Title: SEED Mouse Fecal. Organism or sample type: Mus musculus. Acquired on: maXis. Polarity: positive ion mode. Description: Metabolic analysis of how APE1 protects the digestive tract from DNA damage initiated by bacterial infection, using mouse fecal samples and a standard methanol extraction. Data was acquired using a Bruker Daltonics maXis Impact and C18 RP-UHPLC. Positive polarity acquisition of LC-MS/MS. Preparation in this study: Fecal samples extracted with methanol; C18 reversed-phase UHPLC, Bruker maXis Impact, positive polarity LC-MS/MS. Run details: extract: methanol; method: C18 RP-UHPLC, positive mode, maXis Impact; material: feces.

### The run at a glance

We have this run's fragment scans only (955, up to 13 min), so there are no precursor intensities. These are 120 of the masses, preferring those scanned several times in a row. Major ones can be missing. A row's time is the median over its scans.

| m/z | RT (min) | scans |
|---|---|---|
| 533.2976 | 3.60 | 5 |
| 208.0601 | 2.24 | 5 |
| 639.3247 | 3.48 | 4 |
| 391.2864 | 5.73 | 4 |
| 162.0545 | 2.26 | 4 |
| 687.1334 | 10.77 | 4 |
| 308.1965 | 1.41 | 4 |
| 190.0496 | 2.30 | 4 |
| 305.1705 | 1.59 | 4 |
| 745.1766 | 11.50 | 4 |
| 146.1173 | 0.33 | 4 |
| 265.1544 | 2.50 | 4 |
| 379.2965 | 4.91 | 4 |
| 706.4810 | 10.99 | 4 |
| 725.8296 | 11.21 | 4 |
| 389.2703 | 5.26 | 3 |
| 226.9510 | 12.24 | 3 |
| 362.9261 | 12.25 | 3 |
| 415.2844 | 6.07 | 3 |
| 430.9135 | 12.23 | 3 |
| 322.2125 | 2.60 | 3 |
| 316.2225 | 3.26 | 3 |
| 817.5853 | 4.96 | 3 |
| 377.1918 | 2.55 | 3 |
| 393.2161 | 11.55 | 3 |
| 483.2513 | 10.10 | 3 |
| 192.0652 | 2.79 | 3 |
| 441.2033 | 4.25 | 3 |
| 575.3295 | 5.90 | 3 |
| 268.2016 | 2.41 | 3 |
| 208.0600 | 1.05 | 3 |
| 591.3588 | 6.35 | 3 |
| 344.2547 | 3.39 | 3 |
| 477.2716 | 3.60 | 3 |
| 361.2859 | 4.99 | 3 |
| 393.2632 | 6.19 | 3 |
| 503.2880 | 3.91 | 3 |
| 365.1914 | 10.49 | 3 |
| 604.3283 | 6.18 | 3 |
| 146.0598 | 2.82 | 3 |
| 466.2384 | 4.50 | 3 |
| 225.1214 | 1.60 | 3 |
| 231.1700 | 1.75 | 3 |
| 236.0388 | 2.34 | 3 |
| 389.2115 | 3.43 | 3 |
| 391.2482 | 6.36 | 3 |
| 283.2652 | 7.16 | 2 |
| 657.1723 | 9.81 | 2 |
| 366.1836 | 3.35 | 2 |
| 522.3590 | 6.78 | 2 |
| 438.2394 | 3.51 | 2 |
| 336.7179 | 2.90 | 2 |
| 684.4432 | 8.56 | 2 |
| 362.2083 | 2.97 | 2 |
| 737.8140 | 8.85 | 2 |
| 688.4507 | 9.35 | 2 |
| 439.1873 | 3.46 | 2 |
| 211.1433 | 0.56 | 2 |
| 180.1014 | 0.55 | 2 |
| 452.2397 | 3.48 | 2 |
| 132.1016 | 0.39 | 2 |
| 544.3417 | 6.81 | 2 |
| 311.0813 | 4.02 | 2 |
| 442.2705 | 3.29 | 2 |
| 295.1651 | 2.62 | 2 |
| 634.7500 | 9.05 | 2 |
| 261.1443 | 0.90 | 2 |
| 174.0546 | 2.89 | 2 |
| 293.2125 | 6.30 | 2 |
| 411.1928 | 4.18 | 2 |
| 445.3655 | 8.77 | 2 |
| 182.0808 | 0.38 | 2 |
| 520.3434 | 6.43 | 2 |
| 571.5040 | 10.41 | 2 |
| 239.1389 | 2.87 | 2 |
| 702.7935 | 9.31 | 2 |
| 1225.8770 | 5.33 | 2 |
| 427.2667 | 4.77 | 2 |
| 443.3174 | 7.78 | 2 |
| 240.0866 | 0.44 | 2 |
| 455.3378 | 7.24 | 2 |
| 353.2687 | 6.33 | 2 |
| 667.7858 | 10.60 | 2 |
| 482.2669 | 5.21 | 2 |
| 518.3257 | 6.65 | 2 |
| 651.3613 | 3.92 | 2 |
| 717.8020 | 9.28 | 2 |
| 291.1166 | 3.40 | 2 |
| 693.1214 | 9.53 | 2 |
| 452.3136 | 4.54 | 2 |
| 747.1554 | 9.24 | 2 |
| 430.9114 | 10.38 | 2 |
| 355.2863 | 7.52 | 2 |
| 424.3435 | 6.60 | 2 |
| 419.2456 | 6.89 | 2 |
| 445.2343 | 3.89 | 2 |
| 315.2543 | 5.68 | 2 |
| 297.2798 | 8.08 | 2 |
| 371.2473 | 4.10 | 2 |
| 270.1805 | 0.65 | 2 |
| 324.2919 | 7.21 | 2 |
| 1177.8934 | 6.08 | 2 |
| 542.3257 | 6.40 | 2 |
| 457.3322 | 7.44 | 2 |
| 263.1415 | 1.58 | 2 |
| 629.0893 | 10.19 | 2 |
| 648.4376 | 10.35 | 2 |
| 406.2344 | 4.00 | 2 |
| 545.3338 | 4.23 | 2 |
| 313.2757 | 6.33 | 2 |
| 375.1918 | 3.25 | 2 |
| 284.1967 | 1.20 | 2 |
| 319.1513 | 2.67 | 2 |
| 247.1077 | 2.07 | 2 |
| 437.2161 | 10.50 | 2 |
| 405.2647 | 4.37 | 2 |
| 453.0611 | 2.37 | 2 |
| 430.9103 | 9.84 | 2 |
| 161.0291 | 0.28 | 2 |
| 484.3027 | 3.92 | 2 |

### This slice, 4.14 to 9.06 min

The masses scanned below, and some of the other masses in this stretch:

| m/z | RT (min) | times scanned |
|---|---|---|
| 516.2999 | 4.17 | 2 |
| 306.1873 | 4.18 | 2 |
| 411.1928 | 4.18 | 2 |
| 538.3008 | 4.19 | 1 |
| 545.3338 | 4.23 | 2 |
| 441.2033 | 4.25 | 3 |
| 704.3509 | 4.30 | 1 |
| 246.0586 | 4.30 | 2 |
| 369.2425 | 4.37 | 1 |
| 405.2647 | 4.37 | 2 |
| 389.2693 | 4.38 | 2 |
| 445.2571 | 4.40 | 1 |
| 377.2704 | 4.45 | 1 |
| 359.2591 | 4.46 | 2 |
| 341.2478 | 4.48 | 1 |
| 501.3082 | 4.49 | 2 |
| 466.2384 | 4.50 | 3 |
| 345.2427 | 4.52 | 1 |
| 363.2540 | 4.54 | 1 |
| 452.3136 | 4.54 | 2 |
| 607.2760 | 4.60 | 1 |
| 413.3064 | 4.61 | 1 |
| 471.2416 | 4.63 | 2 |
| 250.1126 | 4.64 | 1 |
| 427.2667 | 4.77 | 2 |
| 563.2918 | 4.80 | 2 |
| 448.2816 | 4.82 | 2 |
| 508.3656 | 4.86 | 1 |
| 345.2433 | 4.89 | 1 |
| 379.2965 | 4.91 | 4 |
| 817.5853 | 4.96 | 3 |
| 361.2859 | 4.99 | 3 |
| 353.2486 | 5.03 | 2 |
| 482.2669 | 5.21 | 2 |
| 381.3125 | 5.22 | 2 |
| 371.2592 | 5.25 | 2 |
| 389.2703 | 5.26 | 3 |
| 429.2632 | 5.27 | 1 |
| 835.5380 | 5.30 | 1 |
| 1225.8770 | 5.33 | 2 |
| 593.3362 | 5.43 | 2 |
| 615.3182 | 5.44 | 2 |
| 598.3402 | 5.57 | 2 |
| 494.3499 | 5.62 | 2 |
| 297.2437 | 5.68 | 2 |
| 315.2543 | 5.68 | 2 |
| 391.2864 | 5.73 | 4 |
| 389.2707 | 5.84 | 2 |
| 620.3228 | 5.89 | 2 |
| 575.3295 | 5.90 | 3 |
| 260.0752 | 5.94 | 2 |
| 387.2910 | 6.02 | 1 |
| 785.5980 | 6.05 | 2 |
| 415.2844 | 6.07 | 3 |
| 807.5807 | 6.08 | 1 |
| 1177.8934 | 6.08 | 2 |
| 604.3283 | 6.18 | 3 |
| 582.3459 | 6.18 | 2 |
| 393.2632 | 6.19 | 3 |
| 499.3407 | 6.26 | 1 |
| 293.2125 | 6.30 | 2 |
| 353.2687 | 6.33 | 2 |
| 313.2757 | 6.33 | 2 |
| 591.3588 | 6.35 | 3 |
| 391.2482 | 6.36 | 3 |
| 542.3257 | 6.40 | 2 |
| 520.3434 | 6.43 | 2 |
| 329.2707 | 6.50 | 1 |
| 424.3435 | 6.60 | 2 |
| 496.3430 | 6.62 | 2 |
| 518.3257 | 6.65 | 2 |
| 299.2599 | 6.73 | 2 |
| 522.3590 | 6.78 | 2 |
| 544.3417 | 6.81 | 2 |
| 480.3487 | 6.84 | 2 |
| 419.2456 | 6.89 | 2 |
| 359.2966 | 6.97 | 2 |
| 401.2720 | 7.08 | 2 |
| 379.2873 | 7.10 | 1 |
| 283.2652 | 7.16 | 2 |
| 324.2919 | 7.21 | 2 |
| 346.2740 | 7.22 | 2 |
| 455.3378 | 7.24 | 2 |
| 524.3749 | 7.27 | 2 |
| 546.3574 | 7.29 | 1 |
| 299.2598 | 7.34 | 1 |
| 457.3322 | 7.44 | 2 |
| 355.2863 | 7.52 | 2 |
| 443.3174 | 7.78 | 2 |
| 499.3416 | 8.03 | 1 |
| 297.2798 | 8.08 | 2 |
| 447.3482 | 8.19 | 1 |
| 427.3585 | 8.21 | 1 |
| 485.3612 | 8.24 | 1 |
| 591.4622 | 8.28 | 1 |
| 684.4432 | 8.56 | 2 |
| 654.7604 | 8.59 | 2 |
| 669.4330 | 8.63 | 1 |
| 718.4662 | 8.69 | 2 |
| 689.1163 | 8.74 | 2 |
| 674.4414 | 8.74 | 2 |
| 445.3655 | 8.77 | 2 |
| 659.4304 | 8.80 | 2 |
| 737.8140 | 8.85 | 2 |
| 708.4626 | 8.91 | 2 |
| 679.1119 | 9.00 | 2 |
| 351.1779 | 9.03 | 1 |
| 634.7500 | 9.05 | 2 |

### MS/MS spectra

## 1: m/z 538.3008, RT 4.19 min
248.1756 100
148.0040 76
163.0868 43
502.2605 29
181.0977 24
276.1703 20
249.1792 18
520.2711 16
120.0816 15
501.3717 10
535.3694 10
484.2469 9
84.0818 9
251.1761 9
Low-mass fragments fit 120.0816 C8H10N+, 84.0818 C5H10N+.

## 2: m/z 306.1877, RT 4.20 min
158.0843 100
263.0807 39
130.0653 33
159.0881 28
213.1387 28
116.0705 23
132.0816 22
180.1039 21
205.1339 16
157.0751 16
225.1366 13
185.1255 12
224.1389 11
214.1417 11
Low-mass fragments fit 132.0816 C9H10N+, 116.0705 C5H10NO2+.

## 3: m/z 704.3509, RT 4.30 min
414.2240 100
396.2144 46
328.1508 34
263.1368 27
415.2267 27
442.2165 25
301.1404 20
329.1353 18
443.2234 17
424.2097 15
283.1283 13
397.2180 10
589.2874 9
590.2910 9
No annotation.

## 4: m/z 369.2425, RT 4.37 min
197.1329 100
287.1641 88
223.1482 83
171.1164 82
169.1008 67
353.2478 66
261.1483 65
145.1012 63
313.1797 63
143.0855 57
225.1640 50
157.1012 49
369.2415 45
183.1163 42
Composition C24H33O3+; not identified further. Likely class: Steroids and steroid derivatives.
Peak assignments:
  369.2415 C24H33O3+ precursor
  313.1797 C20H25O3+ (C4H8 lost)
  287.1641 C18H23O3+ (C6H10 lost)
  261.1483 C16H21O3+
  225.1640 C17H21+
  223.1482 C17H19+
  197.1329 C15H17+
  183.1163 C14H15+
  171.1164 C13H15+
  169.1008 C13H13+
  157.1012 C12H13+
  145.1012 C11H13+
  143.0855 C11H11+

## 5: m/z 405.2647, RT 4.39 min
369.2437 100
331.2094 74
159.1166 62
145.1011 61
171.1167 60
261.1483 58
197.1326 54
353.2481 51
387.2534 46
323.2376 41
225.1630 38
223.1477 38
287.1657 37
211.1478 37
Composition C24H37O5+; not identified further. Likely class: Steroids and steroid derivatives.
Chance of each structure for C24H38O6 [M+H-H2O]+:
  CC(CC(O)C(=O)O)C1CCC2C3C(=O)CC4CC(O)CCC4(C)C3CC(O)C12C (in silico): 0.11
  CC(CCC(=O)O)C1CCC2C3C(O)CC4CC(O)CCC4(C)C3C(=O)C(O)C12C: 0.03
  none of these: 0.86
Peak assignments:
  387.2534 C24H35O4+ (H2O lost)
  369.2437 C24H33O3+ (2 H2O lost)
  323.2376 C23H31O+
  287.1657 C18H23O3+
  261.1483 C16H21O3+
  225.1630 C17H21+
  211.1478 C16H19+
  197.1326 C15H17+
  171.1167 C13H15+
  159.1166 C12H15+
  145.1011 C11H13+

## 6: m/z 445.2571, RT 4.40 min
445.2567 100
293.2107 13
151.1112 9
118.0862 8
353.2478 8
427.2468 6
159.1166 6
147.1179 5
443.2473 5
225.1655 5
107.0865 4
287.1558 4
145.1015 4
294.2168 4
Likely formula C24H38O6 ([M+Na]+, ion C24H38NaO6+). Likely class: Steroids and steroid derivatives. This ion alone may not settle the call.
Peak assignments:
  445.2567 C24H38NaO6+ precursor
  427.2468 C24H36NaO5+ (H2O lost)
  225.1655 C17H21+
  147.1179 C11H15+
  145.1015 C11H13+
  107.0865 C8H11+

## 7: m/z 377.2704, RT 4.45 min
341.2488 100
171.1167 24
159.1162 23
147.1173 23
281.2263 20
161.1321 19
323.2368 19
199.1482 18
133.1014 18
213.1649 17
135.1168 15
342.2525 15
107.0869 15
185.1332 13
Composition C23H37O4+; not identified further. Likely class: Steroids and steroid derivatives.
Peak assignments:
  341.2488 C23H33O2+ (2 H2O lost)
  323.2368 C23H31O+ (3 H2O lost)
  281.2263 C21H29+
  213.1649 C16H21+
  199.1482 C15H19+
  185.1332 C14H17+
  171.1167 C13H15+
  161.1321 C12H17+
  159.1162 C12H15+
  147.1173 C11H15+
  135.1168 C10H15+
  133.1014 C10H13+
  107.0869 C8H11+

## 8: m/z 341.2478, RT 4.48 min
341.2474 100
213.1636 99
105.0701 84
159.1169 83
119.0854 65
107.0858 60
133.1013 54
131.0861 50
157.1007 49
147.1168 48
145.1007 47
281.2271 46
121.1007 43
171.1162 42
Composition C23H33O2+; not identified further. Likely class: Steroids and steroid derivatives.
Peak assignments:
  341.2474 C23H33O2+ precursor
  281.2271 C21H29+ (C2H4O2 lost)
  213.1636 C16H21+
  171.1162 C13H15+
  159.1169 C12H15+
  157.1007 C12H13+
  147.1168 C11H15+
  145.1007 C11H13+
  133.1013 C10H13+
  131.0861 C10H11+
  121.1007 C9H13+
  119.0854 C9H11+
  107.0858 C8H11+
  105.0701 C8H9+

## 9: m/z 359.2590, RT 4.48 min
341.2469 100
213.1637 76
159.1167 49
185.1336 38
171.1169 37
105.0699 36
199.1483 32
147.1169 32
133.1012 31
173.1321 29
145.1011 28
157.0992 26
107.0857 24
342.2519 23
Composition C23H35O3+; not identified further.
Peak assignments:
  341.2469 C23H33O2+ (H2O lost)
  213.1637 C16H21+
  199.1483 C15H19+
  185.1336 C14H17+
  173.1321 C13H17+
  171.1169 C13H15+
  159.1167 C12H15+
  147.1169 C11H15+
  145.1011 C11H13+
  133.1012 C10H13+
  107.0857 C8H11+
  105.0699 C8H9+

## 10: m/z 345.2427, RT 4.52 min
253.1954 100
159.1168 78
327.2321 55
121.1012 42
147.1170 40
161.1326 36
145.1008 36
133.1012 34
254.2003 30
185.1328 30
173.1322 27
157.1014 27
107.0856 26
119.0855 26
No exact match. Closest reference: a known compound, CC1(C(=O)O)CCCC2(C)C1CCC13CC(CCC21)C1(CO)OC31 ([M+H-H2O]+ 317.2111), shifted by +28.0313 (+C2H4). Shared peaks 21, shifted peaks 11. That gives C22H33O3+. Treat the relationship as a lead only.
Peak assignments:
  327.2321 C22H31O2+ (H2O lost)
  253.1954 C19H25+ (C3H8O3 lost)
  185.1328 C14H17+
  173.1322 C13H17+
  161.1326 C12H17+
  159.1168 C12H15+
  157.1014 C12H13+
  147.1170 C11H15+
  145.1008 C11H13+
  133.1012 C10H13+
  121.1012 C9H13+
  119.0855 C9H11+
  107.0856 C8H11+

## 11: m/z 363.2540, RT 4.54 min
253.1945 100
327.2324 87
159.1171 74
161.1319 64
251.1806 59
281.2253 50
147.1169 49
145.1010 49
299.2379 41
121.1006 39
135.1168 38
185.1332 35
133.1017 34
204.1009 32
Likely formula C22H34O4 ([M+H]+, ion C22H35O4+).
Chance of each structure:
  Dinorhyocholic acid, CC(C(=O)O)C1CCC2C3C(O)C(O)C4CC(O)CCC4(C)C3CCC12C as [M+H-H2O]+: 0.12
  CC1C(=O)OC2CC3C4CCC5CC(O)C(O)CC5(C)C4CCC3(C)C21 as [M+H]+: 0.09
  CC(C(=O)O)C1CCC2C3CCC4CC(O)CCC4(C)C3C(=O)CC12C as [M+H]+: 0.08
  Dinoravicholic acid, CC(C(=O)O)C1C(O)CC2C3C(O)CC4CC(O)CCC4(C)C3CCC21C as [M+H-H2O]+: 0.07
  none of these: 0.64
Peak assignments:
  327.2324 C22H31O2+ (2 H2O lost)
  299.2379 C21H31O+ (CH2O2 + H2O lost)
  281.2253 C21H29+
  253.1945 C19H25+
  251.1806 C19H23+
  185.1332 C14H17+
  161.1319 C12H17+
  159.1171 C12H15+
  147.1169 C11H15+
  145.1010 C11H13+
  135.1168 C10H15+
  133.1017 C10H13+
  121.1006 C9H13+

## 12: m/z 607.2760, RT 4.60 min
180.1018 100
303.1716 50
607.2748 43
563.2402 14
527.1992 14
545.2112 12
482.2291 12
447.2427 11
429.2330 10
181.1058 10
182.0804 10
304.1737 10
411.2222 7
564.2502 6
Likely formula C30H40N4O8 ([M+Na]+, ion C30H40N4NaO8+). This ion alone may not settle the call.
Peak assignments:
  607.2748 C30H40N4NaO8+ precursor
  563.2402 C29H36N2NaO8+ (CH4N2 lost)

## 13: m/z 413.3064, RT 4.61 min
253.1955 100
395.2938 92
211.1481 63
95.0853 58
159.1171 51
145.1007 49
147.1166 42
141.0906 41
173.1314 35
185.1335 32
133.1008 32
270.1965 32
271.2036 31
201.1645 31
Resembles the [M+H-2H2O]+ spectrum of trihydroxycholestanoic acid (CC(CCCC(C)C1CCC2C3C(O)CC4CC(O)CCC4(C)C3CC(O)C12C)C(=O)O, m/z 415.3207); the precursor differs by -H2. (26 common, 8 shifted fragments) That gives C27H41O3+. The scaffold is a hypothesis.
Peak assignments:
  395.2938 C27H39O2+ (H2O lost)
  253.1955 C19H25+
  211.1481 C16H19+
  201.1645 C15H21+
  185.1335 C14H17+
  173.1314 C13H17+
  159.1171 C12H15+
  147.1166 C11H15+
  145.1007 C11H13+
  133.1008 C10H13+
  95.0853 C7H11+

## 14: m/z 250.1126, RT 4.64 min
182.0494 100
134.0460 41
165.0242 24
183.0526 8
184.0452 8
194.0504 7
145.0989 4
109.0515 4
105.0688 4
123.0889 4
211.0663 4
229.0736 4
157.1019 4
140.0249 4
Likely formula C11H15N5S ([M+H]+, ion C11H16N5S+). Likely class: Imidazopyrimidines.
Chance of each structure for C11H15N5S [M+H]+:
  N-(3-methylbut-2-enyl)-2-methylsulfanyl-7H-purin-6-amine, CSc1nc(NCC=C(C)C)c2[nH]cnc2n1: 0.34
  none of these: 0.66
Peak assignments:
  194.0504 C7H8N5S+ (C4H8 lost)
  182.0494 C6H8N5S+ (C5H8 lost)
  165.0242 C6H5N4S+ (C5H11N lost)
  134.0460 C5H4N5+
  109.0515 C4H5N4+

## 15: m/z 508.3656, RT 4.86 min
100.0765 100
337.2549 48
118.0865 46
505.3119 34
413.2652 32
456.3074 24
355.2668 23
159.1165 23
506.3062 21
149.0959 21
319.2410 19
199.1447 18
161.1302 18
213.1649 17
Composition C29H50NO6+; not identified further. Likely class: Steroids and steroid derivatives.
Peak assignments:
  456.3074 C28H42NO4+
  213.1649 C16H21+
  159.1165 C12H15+
  149.0959 C10H13O+
  118.0865 C5H12NO2+
  100.0765 C5H10NO+

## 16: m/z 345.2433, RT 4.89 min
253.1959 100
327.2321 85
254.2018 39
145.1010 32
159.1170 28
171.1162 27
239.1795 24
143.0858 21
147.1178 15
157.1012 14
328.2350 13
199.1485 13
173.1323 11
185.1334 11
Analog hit: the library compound | CC(CCCC(=O)O)C1CCC2C3C(O)CC4CC(O)CCC4(C)C3CC(O)C12C | [M+H-2H2O]+ | delta -42.0470 | -C3H6. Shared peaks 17, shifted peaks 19. Ion formula C22H33O3+. The link is tentative.
Peak assignments:
  327.2321 C22H31O2+ (H2O lost)
  253.1959 C19H25+ (C3H8O3 lost)
  239.1795 C18H23+
  199.1485 C15H19+
  185.1334 C14H17+
  173.1323 C13H17+
  171.1162 C13H15+
  159.1170 C12H15+
  157.1012 C12H13+
  147.1178 C11H15+
  145.1010 C11H13+
  143.0858 C11H11+

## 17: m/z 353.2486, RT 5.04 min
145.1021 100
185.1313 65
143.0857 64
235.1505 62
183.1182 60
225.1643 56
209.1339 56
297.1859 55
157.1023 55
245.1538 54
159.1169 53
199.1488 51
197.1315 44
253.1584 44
Composition C24H33O2+; not identified further. Likely class: Steroids and steroid derivatives. May be an in-source fragment.
Peak assignments:
  297.1859 C20H25O2+ (C4H8 lost)
  253.1584 C18H21O+
  245.1538 C16H21O2+
  235.1505 C18H19+
  225.1643 C17H21+
  209.1339 C16H17+
  199.1488 C15H19+
  197.1315 C15H17+
  185.1313 C14H17+
  183.1182 C14H15+
  159.1169 C12H15+
  157.1023 C12H13+
  145.1021 C11H13+
  143.0857 C11H11+

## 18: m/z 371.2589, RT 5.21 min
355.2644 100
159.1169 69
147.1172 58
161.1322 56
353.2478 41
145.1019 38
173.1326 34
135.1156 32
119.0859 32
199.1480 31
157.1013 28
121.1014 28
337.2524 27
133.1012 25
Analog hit: a known compound | CC(CCC(=O)O)C1CCC2C3C(O)CC4CC(=O)CCC4(C)C3CCC12C | [M+H-H2O]+ | delta -2.0157 | -H2. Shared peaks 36, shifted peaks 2. That gives C24H35O3+. The formula is firmer than the structure.
Peak assignments:
  353.2478 C24H33O2+ (H2O lost)
  199.1480 C15H19+
  173.1326 C13H17+
  161.1322 C12H17+
  159.1169 C12H15+
  157.1013 C12H13+
  147.1172 C11H15+
  145.1019 C11H13+
  135.1156 C10H15+
  133.1012 C10H13+
  121.1014 C9H13+
  119.0859 C9H11+

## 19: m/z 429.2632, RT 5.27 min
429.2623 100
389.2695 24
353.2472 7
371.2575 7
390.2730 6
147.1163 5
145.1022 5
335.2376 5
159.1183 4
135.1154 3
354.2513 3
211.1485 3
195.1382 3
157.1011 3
Tentatively CC(CCC(=O)O)C1CCC2C3C(=O)C(O)C4CC(O)CCC4(C)C3CCC12C or a related isomer (C24H38O5, [M+Na]+).
Peak assignments:
  429.2623 C24H38NaO5+ precursor
  159.1183 C12H15+
  157.1011 C12H13+
  145.1022 C11H13+

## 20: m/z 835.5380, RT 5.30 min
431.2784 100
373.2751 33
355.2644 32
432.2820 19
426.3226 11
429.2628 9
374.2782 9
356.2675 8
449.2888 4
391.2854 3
Ion formula probably C48H76NaO10+. This ion alone may not settle the call.

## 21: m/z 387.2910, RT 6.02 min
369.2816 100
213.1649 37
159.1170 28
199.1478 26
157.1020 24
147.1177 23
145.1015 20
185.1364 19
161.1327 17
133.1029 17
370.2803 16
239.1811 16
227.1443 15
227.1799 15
Composition C25H39O3+; not identified further. Likely class: Steroids and steroid derivatives.
Peak assignments:
  369.2816 C25H37O2+ (H2O lost)
  239.1811 C18H23+
  227.1799 C17H23+
  227.1443 C16H19O+
  213.1649 C16H21+
  199.1478 C15H19+
  161.1327 C12H17+
  159.1170 C12H15+
  157.1020 C12H13+
  147.1177 C11H15+
  145.1015 C11H13+
  133.1029 C10H13+

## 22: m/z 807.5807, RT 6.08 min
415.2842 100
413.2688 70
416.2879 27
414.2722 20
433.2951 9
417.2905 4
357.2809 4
Composition C48H80NaO8+; not identified further. Likely class: Steroids and steroid derivatives.

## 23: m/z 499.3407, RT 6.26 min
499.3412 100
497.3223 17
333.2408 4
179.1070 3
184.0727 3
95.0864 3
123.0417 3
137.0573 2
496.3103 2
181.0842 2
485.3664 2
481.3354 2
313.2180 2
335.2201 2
Ion formula probably C24H52O8P+. This spectrum alone may not be enough to confirm it.

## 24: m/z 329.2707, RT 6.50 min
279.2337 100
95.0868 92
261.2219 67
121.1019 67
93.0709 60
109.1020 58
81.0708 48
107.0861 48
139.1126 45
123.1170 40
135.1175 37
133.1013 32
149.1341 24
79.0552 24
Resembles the [M+H]+ spectrum of 8-hydroxy-8-(3-octyloxiran-2-yl)octanoic acid (CCCCCCCCC1OC1C(O)CCCCCCC(=O)O, m/z 315.2530); the precursor differs by +CH2. 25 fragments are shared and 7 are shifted. Ion C19H37O4+, neutral C19H36O4. Likely change: one more CH2 (methylated form or homolog). The formula is firmer than the structure.
Peak assignments:
  279.2337 C18H31O2+
  261.2219 C18H29O+
  149.1341 C11H17+
  135.1175 C10H15+
  133.1013 C10H13+
  123.1170 C9H15+
  121.1019 C9H13+
  109.1020 C8H13+
  107.0861 C8H11+
  95.0868 C7H11+
  93.0709 C7H9+
  81.0708 C6H9+
  79.0552 C6H7+

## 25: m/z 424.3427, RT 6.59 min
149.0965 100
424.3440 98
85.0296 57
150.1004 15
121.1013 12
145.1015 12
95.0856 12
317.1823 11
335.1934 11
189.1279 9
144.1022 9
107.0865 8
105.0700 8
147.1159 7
[M+H]+ of CAR 18:2, C25H45NO4 (rule-based lipid annotation). The chain is known only by its carbons and double bonds.
Peak assignments:
  424.3440 C25H46NO4+ precursor
  189.1279 C13H17O+
  149.0965 C10H13O+
  147.1159 C11H15+
  145.1015 C11H13+
  144.1022 C7H14NO2+
  121.1013 C9H13+
  107.0865 C8H11+
  105.0700 C8H9+
  95.0856 C7H11+
  85.0296 C4H5O2+

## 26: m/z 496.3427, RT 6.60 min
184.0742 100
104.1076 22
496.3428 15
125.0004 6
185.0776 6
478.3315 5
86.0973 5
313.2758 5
Fragments are those of a lysophosphatidylcholine. Mass fits LPC 16:0, C24H50NO7P, as [M+H]+. The spectrum gives chain length, not branching or attachment site.
Peak assignments:
  496.3428 C24H51NO7P+ precursor
  478.3315 C24H49NO6P+ (H2O lost)
  313.2758 C19H37O3+
  125.0004 C2H6O4P+
  104.1076 C5H14NO+
  86.0973 C5H12N+

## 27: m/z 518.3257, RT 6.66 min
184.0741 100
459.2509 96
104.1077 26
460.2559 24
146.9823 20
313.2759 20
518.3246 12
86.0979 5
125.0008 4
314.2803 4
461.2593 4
Appears at about the same time as scan 26, and together they fit one molecule, C24H50NO7P, as [M+H]+ there and [M+Na]+ here. So this ion is probably C24H50NNaO7P+.
Peak assignments:
  518.3246 C24H50NNaO7P+ precursor
  459.2509 C21H41NaO7P+ (C3H9N lost)
  313.2759 C19H37O3+
  146.9823 C2H5NaO4P+
  104.1077 C5H14NO+
  86.0979 C5H12N+

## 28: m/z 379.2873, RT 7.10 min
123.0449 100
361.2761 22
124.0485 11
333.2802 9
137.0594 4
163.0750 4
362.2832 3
Composition C23H39O4+; not identified further.
Peak assignments:
  361.2761 C23H37O3+ (H2O lost)
  333.2802 C22H37O2+ (CH2O2 lost)
  123.0449 C7H7O2+

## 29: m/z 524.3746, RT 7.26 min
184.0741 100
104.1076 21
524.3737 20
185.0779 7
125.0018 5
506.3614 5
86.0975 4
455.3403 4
LPC 18:0, C26H54NO7P, [M+H]+; lysophosphatidylcholine by its class-specific fragments.
Peak assignments:
  524.3737 C26H55NO7P+ precursor
  506.3614 C26H53NO6P+ (H2O lost)
  184.0741 C5H15NO4P+
  125.0018 C2H6O4P+
  104.1076 C5H14NO+
  86.0975 C5H12N+

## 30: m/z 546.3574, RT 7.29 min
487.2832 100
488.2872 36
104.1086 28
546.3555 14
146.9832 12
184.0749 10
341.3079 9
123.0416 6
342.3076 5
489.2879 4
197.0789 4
Comes out with scan 29, and together they fit one molecule, C26H54NO7P, as [M+H]+ there and [M+Na]+ here. [M+Na]+ of C26H54NO7P. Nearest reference: LPC 18:0; the fit is partial. Compound class: lysophosphatidylcholine.
Peak assignments:
  546.3555 C26H54NNaO7P+ precursor
  487.2832 C23H45NaO7P+ (C3H9N lost)
  341.3079 C21H41O3+
  104.1086 C5H14NO+

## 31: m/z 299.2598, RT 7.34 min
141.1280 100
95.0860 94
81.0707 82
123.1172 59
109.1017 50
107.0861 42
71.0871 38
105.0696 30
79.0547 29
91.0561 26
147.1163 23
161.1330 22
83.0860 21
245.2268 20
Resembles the [M+H]+ spectrum of FA 18:2 (m/z 281.2475); the precursor differs by +H2O. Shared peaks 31, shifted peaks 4. That gives C18H35O3+. The formula is firmer than the structure.
Peak assignments:
  245.2268 C18H29+ (3 H2O lost)
  161.1330 C12H17+
  147.1163 C11H15+
  141.1280 C9H17O+
  123.1172 C9H15+
  109.1017 C8H13+
  107.0861 C8H11+
  105.0696 C8H9+
  95.0860 C7H11+
  91.0561 C7H7+
  83.0860 C6H11+
  81.0707 C6H9+
  71.0871 C5H11+

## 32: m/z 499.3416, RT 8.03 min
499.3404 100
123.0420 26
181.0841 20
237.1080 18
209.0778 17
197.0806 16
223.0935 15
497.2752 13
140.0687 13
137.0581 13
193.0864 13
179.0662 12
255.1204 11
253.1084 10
No annotation.

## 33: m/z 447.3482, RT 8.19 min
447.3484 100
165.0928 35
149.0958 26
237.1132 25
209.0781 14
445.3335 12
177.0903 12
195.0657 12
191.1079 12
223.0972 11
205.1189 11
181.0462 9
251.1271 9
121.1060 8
Ion formula probably C28H47O4+.
Chance of each structure for C28H46O4 [M+H]+:
  CCCCCCCCCCCCCC1CCc2c(C)c(OC(C)C(=O)O)c(C)c(C)c2O1: 0.06
  CCCCCCCCCCCCCCOc1c(C)c(C)c2c(c1C)CCC(C)(C(=O)O)O2: 0.05
  CCCCCCCCCCCCCCOC(=O)C1(C)CCc2c(C)c(O)c(C)c(C)c2O1: 0.03
  none of these: 0.86
Peak assignments:
  447.3484 C28H47O4+ precursor
  251.1271 C14H19O4+
  237.1132 C13H17O4+
  223.0972 C12H15O4+
  195.0657 C10H11O4+
  191.1079 C12H15O2+
  177.0903 C11H13O2+
  165.0928 C10H13O2+
  149.0958 C10H13O+

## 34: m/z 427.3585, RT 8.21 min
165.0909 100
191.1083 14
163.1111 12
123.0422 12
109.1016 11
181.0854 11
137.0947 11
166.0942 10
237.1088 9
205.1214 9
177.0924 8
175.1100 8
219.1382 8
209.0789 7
Likely formula C29H46O2 ([M+H]+, ion C29H47O2+). Likely class: Prenol lipids.
Chance of each structure for C29H46O2 [M+H]+:
  CC(C)=CCCC(C)=CCCC(C)CCCC1(C)CCc2c(C)c(O)c(C)c(C)c2O1: 0.08
  Cc1c(C)c2c(c(C)c1O)CCC(C)(CCCC(C)CC=CC(C)C=CCC(C)C)O2: 0.04
  none of these: 0.88
Peak assignments:
  219.1382 C14H19O2+
  205.1214 C13H17O2+
  191.1083 C12H15O2+
  177.0924 C11H13O2+
  165.0909 C10H13O2+
  163.1111 C11H15O+
  109.1016 C8H13+

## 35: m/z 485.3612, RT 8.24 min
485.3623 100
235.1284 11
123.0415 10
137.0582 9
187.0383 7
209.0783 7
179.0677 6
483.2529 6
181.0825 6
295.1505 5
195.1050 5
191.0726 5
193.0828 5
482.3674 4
Likely formula C29H50O4 ([M+Na]+, ion C29H50NaO4+). Likely class: Prenol lipids. This ion alone may not settle the call.
Peak assignments:
  485.3623 C29H50NaO4+ precursor
  209.0783 C9H14NaO4+
  193.0828 C9H14NaO3+
  191.0726 C11H11O3+
  181.0825 C8H14NaO3+
  179.0677 C8H12NaO3+
  137.0582 C6H10NaO2+
  123.0415 C5H8NaO2+

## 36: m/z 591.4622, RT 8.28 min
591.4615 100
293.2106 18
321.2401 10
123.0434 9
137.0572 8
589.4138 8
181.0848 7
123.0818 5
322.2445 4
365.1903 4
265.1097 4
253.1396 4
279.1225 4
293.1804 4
Ion formula probably C34H64NaO6+. This scan alone may not settle the call.
Chance of each structure for C34H64O6 [M+Na]+:
  4,7-di(nonanoyloxy)heptyl nonanoate, CCCCCCCCC(=O)OCCCC(CCCOC(=O)CCCCCCCC)OC(=O)CCCCCCCC: 0.10
  none of these: 0.90
Peak assignments:
  591.4615 C34H64NaO6+ precursor
  253.1396 C12H22NaO4+
  137.0572 C6H10NaO2+
  123.0818 C8H11O+

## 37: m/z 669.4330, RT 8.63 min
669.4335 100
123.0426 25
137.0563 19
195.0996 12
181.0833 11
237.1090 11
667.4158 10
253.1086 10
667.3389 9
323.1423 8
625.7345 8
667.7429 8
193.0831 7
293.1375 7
Candidate ion formulas, none certain: C38H62NaO8+, score 0.09.

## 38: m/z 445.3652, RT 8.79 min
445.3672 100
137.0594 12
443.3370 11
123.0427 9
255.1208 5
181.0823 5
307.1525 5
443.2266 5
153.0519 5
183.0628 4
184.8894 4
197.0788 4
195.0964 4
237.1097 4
Ion formula probably C29H49O3+. This spectrum alone may not be enough to confirm it.

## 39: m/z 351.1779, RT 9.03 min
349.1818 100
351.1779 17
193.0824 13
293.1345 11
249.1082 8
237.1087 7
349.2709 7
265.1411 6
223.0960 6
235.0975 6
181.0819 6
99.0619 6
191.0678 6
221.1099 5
Ion formula probably C17H28NaO6+. This spectrum alone may not be enough to confirm it. Some main peaks are unassigned, so the spectrum may be mixed.

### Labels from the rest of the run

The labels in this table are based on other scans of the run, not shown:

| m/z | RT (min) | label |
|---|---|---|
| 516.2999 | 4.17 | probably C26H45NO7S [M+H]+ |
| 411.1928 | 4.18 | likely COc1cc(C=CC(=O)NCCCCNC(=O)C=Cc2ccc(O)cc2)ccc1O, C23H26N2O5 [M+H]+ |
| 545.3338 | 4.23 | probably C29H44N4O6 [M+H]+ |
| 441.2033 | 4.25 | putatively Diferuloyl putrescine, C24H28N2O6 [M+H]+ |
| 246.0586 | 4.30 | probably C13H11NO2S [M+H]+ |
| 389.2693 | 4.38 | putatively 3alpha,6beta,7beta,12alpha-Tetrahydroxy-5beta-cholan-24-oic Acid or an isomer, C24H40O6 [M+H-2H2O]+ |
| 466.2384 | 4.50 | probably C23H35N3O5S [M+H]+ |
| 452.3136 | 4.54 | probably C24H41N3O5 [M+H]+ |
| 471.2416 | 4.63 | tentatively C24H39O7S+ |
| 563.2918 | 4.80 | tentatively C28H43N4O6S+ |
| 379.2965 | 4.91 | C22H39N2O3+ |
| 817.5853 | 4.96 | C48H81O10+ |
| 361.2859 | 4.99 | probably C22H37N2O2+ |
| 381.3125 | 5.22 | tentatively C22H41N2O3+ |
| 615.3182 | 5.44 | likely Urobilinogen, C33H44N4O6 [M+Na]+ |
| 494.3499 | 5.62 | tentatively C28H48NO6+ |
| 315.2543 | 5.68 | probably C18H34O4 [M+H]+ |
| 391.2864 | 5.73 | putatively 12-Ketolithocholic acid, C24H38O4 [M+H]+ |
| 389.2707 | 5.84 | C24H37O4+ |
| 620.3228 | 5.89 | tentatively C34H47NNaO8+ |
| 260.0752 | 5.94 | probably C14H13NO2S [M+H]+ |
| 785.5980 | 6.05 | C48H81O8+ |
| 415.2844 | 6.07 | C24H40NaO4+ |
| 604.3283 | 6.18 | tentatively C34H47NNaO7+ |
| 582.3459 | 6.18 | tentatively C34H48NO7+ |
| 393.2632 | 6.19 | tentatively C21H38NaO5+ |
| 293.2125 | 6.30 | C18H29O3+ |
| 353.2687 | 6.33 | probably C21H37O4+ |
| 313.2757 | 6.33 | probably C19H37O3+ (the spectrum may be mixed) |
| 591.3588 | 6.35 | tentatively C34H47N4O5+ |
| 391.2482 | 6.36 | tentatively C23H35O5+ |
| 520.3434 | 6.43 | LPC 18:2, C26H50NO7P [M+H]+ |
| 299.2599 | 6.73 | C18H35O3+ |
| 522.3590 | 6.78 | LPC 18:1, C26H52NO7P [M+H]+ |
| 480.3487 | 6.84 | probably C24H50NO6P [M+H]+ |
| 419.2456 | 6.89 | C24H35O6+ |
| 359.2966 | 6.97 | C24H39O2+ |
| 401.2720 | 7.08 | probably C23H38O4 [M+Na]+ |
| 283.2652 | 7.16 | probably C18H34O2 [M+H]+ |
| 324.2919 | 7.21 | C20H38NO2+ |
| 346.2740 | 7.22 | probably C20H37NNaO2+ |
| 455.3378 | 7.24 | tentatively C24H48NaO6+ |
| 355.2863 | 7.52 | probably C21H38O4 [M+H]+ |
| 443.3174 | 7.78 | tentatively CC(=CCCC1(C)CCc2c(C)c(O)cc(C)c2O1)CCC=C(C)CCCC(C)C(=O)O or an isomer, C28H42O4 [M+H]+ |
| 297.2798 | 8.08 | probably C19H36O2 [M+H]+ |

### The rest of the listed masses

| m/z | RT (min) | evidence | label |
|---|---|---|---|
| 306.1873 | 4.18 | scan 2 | unknown |
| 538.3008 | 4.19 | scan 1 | unknown |
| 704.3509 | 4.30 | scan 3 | unknown |
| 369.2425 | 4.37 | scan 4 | C24H33O3+ |
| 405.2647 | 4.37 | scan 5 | C24H37O5+ |
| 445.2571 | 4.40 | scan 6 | probably C24H38O6 [M+Na]+ |
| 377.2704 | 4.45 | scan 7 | C23H37O4+ |
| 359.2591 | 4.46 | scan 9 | C23H35O3+ |
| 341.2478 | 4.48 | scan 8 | C23H33O2+ |
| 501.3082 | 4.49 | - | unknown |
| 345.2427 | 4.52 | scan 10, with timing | probably [M+H-H2O]+ of the molecule that gives 363.2540 (C22H34O4) |
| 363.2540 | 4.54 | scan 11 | probably C22H34O4 [M+H]+ |
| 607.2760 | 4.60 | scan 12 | probably C30H40N4O8 [M+Na]+ |
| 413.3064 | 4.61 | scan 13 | C27H41O3+ |
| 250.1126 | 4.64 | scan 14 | probably C11H15N5S [M+H]+ |
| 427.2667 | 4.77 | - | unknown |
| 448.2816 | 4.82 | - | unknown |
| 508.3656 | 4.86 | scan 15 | C29H50NO6+ |
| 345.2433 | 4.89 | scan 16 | C22H33O3+ |
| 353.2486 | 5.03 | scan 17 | C24H33O2+ |
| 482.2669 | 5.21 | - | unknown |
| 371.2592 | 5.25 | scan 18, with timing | probably [M+H-2H2O]+ of the molecule that gives 429.2632 (C24H38O5) |
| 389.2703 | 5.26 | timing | probably [M+H-H2O]+ of the molecule that gives 429.2632 (C24H38O5) |
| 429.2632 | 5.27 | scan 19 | tentatively CC(CCC(=O)O)C1CCC2C3C(=O)C(O)C4CC(O)CCC4(C)C3CCC12C or an isomer, C24H38O5 [M+Na]+ |
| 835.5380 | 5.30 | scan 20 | tentatively C48H76NaO10+ |
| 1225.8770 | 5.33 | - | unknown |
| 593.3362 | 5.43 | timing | probably [M+H]+ of the molecule that gives 615.3182 (likely Urobilinogen) |
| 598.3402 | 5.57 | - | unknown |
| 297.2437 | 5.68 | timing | probably [M+H-H2O]+ of the molecule that gives 315.2543 (C18H34O4) |
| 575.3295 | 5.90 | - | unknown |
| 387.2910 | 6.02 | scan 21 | C25H39O3+ |
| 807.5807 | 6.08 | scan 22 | C48H80NaO8+ |
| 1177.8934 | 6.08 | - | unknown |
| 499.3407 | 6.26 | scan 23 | tentatively C24H52O8P+ |
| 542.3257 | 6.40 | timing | probably [M+Na]+ of the molecule that gives 520.3434 (LPC 18:2) |
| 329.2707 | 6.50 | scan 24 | probably C19H36O4 [M+H]+ |
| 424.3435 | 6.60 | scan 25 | CAR 18:2, C25H45NO4 [M+H]+ |
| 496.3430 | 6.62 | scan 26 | LPC 16:0, C24H50NO7P [M+H]+ |
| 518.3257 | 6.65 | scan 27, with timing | probably [M+Na]+ of the molecule that gives 496.3430 (LPC 16:0) |
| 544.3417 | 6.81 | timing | probably [M+Na]+ of the molecule that gives 522.3590 (LPC 18:1) |
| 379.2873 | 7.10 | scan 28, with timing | probably [M+H]+ of the molecule that gives 401.2720 (C23H38O4) |
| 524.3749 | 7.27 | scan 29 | LPC 18:0, C26H54NO7P [M+H]+ |
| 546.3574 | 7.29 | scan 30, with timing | probably [M+Na]+ of the molecule that gives 524.3749 (LPC 18:0) |
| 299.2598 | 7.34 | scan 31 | C18H35O3+ |
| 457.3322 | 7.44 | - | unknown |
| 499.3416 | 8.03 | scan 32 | unknown |
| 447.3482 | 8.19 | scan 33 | tentatively C28H47O4+ |
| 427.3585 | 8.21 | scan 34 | probably C29H46O2 [M+H]+ |
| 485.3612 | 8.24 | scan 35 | probably C29H50O4 [M+Na]+ |
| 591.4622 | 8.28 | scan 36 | tentatively C34H64NaO6+ |
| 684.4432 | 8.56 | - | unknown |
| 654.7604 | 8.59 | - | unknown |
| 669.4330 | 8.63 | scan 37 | unknown |
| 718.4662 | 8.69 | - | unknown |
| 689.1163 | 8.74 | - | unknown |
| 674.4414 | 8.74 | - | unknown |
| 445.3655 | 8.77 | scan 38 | tentatively C29H49O3+ |
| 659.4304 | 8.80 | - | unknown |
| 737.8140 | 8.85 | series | probably an ethoxylated polymer, one of a series with steps of C2H4O |
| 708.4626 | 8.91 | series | probably an ethoxylated polymer, one of a series with steps of C2H4O |
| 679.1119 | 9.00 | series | probably an ethoxylated polymer, one of a series with steps of C2H4O |
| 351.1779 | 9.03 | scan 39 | tentatively C17H28NaO6+ (the spectrum may be mixed) |
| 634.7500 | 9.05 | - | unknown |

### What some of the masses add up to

- At 4.54 min, 2 masses probably come from one molecule, C22H34O4: 363.2540 [M+H]+ and 345.2427 [M+H-H2O]+.
- At 5.27 min, 3 masses probably come from one molecule, tentatively CC(CCC(=O)O)C1CCC2C3C(=O)C(O)C4CC(O)CCC4(C)C3CCC12C or an isomer (C24H38O5): 429.2632 [M+Na]+, 389.2703 [M+H-H2O]+ and 371.2592 [M+H-2H2O]+.
- At 5.44 min, 2 masses probably come from one molecule, likely Urobilinogen (C33H44N4O6): 615.3182 [M+Na]+ and 593.3362 [M+H]+.
- At 5.68 min, 2 masses probably come from one molecule, C18H34O4: 315.2543 [M+H]+ and 297.2437 [M+H-H2O]+.
- At 6.43 min, 2 masses probably come from one molecule, LPC 18:2 (C26H50NO7P): 520.3434 [M+H]+ and 542.3257 [M+Na]+.
- At 6.62 min, 2 masses probably come from one molecule, LPC 16:0 (C24H50NO7P): 496.3430 [M+H]+ and 518.3257 [M+Na]+.
- At 6.78 min, 2 masses probably come from one molecule, LPC 18:1 (C26H52NO7P): 522.3590 [M+H]+ and 544.3417 [M+Na]+.
- At 7.08 min, 2 masses probably come from one molecule, C23H38O4: 401.2720 [M+Na]+ and 379.2873 [M+H]+.
- At 7.27 min, 2 masses probably come from one molecule, LPC 18:0 (C26H54NO7P): 524.3749 [M+H]+ and 546.3574 [M+Na]+.